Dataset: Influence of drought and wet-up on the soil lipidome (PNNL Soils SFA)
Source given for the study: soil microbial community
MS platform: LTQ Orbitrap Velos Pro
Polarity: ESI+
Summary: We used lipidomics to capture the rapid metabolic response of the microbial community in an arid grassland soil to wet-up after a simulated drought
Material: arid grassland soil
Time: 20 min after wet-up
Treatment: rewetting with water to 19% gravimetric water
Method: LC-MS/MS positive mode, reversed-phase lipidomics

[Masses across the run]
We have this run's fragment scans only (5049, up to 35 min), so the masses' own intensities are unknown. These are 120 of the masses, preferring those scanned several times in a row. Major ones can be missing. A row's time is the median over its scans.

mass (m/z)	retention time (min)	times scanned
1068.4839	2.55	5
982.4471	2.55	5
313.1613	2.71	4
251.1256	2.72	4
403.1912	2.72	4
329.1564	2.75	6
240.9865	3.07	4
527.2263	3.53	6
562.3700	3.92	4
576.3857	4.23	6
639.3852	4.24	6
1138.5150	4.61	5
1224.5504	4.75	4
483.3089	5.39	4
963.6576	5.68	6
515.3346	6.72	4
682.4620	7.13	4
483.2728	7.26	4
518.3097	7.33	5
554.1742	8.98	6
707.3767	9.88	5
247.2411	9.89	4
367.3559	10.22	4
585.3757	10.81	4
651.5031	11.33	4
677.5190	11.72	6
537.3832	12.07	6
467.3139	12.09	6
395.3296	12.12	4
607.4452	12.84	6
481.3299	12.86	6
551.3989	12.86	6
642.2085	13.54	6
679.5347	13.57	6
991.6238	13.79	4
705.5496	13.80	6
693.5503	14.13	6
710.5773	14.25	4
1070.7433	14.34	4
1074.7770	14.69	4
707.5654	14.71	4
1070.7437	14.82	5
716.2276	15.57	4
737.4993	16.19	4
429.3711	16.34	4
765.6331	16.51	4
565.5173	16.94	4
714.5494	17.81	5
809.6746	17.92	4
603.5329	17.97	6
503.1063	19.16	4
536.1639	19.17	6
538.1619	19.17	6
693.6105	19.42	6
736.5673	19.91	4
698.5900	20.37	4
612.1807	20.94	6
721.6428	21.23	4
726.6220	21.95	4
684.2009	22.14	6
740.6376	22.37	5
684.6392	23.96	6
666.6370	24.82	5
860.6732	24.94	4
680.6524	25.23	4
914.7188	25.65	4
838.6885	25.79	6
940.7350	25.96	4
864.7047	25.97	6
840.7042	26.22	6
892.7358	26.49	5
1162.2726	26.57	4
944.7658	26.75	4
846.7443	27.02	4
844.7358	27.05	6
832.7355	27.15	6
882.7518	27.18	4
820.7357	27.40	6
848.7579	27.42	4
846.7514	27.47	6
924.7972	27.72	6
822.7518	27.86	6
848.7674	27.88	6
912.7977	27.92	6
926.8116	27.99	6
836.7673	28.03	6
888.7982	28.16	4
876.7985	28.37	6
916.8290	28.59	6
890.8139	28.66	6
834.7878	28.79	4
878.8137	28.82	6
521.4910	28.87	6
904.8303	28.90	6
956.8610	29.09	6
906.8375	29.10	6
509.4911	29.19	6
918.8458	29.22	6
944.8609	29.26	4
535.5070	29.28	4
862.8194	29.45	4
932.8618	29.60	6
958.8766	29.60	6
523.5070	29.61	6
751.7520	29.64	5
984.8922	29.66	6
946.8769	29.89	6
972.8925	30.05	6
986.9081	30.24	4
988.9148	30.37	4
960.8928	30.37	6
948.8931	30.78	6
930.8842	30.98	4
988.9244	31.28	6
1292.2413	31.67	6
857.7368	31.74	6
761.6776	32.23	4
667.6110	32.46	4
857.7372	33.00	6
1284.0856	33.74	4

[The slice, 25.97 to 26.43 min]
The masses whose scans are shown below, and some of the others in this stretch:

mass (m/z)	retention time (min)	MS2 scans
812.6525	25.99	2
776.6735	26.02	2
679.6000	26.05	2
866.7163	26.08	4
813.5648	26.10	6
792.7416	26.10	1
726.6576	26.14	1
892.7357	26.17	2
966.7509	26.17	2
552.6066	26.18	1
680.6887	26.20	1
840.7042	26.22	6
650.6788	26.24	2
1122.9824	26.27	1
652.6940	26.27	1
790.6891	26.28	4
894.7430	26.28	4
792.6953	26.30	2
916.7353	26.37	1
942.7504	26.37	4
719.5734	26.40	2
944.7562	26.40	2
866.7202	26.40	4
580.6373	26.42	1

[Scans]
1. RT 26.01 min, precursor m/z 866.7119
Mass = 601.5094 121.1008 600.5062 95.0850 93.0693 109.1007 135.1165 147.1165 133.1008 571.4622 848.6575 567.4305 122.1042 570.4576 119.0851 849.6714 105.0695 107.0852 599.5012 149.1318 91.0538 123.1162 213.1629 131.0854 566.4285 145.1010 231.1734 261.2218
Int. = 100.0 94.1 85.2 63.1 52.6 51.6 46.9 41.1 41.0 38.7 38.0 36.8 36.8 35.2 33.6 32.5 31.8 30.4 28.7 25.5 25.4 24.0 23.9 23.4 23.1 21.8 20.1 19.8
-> Tentative composition C55H94NO6+. The selected precursor is its M+2 isotope peak. Estimated probability 0.69.

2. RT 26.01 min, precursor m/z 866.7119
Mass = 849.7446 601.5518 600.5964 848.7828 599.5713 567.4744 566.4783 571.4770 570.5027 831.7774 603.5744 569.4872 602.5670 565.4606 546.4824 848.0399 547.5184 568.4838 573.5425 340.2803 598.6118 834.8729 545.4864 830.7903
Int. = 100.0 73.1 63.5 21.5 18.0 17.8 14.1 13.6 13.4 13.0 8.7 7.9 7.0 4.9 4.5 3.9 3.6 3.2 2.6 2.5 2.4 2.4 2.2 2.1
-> Tentative composition C55H94NO6+. The selected precursor is its M+2 isotope peak.

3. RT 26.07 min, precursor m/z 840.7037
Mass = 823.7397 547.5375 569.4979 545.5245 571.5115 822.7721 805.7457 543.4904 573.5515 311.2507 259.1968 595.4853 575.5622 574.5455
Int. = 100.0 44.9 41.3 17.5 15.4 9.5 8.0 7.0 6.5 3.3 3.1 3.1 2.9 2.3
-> Tentative composition C53H94NO6+.

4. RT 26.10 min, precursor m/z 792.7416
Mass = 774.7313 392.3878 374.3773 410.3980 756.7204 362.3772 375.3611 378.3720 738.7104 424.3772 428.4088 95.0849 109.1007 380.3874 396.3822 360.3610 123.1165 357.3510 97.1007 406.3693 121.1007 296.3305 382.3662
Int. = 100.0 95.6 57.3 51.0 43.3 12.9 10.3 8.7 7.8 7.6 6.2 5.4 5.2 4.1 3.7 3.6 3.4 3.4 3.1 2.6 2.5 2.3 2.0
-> Tentatively the lipid Cer 50:2;O4 (C50H97NO5, [M+H]+). Estimated probability 0.69.
Fragment ions:
  774.7313 = C50H96NO4+
  756.7204 = C50H94NO3+
  738.7104 = C50H92NO2+
  428.4088 = C26H54NO3+
  424.3772 = C26H50NO3+
  410.3980 = C26H52NO2+
  392.3878 = C26H50NO+
  380.3874 = C25H50NO+
  378.3720 = C25H48NO+
  375.3611 = C26H47O+
  374.3773 = C26H48N+
  362.3772 = C25H48N+
  109.1007 = C8H13+
  95.0849 = C7H11+

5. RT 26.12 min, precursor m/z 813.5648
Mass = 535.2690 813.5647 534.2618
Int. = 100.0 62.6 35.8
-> C53H73N4O3+; most likely C53H72N4O3 as [M+H]+. No structure assigned. Estimated probability 0.83. Class: Tetrapyrroles and derivatives.
Ranked candidates for C53H72N4O3 [M+H]+:
  C=CC1=C(C)C2=NC1=CC1=NC(=CC3=C(C)C4=C(O)CC(=C5NC(=C2)C(C)C5CCC(=O)OCC=C(C)CCCC(C)CCCC(C)CCCC(C)C)C4=N3)C(CC)=C1C (0.45)
  none of these (0.55)
Fragment ions:
  813.5647 = C53H73N4O3+ precursor
  535.2690 = C33H35N4O3+
  534.2618 = C33H34N4O3+•

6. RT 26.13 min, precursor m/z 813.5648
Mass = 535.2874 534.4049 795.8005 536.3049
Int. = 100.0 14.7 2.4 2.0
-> Tentative composition C53H73N4O3+. A better scan would help confirm this.

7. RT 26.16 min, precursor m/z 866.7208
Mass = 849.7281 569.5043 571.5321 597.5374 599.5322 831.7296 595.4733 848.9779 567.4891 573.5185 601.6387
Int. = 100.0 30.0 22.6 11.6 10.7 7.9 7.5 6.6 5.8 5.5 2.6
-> Tentative composition C55H96NO6+. A better scan would help confirm this.

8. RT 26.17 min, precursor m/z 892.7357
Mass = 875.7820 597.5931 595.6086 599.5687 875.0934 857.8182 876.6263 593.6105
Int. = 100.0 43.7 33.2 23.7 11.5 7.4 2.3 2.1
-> Tentative composition C57H98NO6+. Some main peaks are unassigned, so the spectrum may be mixed.

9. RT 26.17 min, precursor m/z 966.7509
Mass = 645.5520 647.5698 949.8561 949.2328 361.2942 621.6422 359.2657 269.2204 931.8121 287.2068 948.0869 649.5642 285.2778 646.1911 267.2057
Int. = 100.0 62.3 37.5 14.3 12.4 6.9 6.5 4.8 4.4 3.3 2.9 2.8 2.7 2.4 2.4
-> Tentative composition C63H100NO6+. A better scan would help confirm this.

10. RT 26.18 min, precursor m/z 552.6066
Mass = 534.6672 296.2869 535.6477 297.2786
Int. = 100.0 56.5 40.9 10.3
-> Likely inorganic or metal-containing ion. Estimated probability 0.80.

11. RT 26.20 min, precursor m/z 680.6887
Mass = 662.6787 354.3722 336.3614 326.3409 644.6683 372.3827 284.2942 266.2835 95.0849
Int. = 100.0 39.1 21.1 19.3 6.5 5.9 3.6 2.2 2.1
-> Probably Cer 44:0;O2, C44H89NO3, as [M+H]+. Estimated probability 0.87.
Fragment ions:
  662.6787 = C44H88NO2+
  644.6683 = C44H86NO+
  372.3827 = C23H50NO2+
  354.3722 = C23H48NO+
  336.3614 = C23H46N+
  326.3409 = C21H44NO+

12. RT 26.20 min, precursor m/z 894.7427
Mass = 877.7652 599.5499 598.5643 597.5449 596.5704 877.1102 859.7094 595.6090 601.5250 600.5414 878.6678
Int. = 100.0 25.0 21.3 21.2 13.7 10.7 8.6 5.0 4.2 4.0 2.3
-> Tentative composition C57H98NO6+. The selected precursor is its M+2 isotope peak.

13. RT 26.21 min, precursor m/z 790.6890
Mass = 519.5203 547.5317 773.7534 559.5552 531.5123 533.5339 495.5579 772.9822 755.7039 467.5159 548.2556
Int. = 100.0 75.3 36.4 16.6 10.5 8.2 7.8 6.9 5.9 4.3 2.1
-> The ion is C49H92NO6+. A better scan would help confirm this.

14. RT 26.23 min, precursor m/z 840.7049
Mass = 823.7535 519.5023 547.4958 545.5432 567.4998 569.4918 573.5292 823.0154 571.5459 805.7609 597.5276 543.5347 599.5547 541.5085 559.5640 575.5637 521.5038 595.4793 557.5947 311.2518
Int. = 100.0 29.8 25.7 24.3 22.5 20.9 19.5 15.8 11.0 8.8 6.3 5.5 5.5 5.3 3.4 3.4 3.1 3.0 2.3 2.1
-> Tentative composition C53H94NO6+.

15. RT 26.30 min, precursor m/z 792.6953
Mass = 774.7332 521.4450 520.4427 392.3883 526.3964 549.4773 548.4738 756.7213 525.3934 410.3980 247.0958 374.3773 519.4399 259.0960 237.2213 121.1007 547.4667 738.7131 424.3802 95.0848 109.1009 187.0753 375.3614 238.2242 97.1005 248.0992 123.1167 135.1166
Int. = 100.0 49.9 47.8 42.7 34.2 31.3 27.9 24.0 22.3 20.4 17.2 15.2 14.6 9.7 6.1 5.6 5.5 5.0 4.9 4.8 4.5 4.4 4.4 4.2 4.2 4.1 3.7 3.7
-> The ion is C49H92NO6+. The selected precursor is its M+2 isotope peak.

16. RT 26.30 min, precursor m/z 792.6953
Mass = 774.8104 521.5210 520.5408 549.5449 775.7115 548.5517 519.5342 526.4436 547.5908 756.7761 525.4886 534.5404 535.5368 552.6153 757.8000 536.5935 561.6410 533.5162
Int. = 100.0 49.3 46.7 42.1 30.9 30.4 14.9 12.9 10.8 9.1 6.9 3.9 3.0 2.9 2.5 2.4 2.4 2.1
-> The ion is C49H92NO6+. The selected precursor is its M+2 isotope peak.

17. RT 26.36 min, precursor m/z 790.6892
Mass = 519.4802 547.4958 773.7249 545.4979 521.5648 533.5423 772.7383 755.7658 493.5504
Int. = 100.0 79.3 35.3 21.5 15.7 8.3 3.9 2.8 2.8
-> The ion is C49H92NO6+. A better scan would help confirm this.

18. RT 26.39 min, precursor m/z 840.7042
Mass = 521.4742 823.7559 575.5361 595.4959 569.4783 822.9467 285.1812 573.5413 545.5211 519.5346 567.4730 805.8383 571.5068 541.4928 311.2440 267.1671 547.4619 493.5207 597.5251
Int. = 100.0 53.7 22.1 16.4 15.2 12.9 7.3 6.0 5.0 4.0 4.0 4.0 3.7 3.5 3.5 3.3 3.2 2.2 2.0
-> Tentative composition C53H94NO6+.

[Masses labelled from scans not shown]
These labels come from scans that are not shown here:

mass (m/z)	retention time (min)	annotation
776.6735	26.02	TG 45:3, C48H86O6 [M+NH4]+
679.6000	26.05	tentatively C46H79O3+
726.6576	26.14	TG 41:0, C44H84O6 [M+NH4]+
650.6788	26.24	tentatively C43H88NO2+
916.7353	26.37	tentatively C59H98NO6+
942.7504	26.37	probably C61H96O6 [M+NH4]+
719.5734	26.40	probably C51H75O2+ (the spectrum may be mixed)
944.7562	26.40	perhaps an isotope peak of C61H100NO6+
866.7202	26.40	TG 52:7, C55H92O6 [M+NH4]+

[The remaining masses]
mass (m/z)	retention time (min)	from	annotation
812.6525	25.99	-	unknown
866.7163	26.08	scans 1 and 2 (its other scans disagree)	perhaps an isotope peak of C55H94NO6+
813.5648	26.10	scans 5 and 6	probably C53H72N4O3 [M+H]+
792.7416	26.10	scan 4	tentatively Cer 50:2;O4, C50H97NO5 [M+H]+
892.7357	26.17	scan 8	tentatively C57H98NO6+ (the spectrum may be mixed)
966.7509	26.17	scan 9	tentatively C63H100NO6+
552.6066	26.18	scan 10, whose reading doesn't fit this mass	unknown
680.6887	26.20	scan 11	likely Cer 44:0;O2, C44H89NO3 [M+H]+
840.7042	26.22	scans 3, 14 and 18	tentatively C53H94NO6+
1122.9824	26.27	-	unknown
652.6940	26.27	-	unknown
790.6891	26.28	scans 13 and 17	probably C49H92NO6+
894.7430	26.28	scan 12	perhaps an isotope peak of C57H98NO6+
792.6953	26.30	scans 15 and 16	perhaps an isotope peak of C49H92NO6+
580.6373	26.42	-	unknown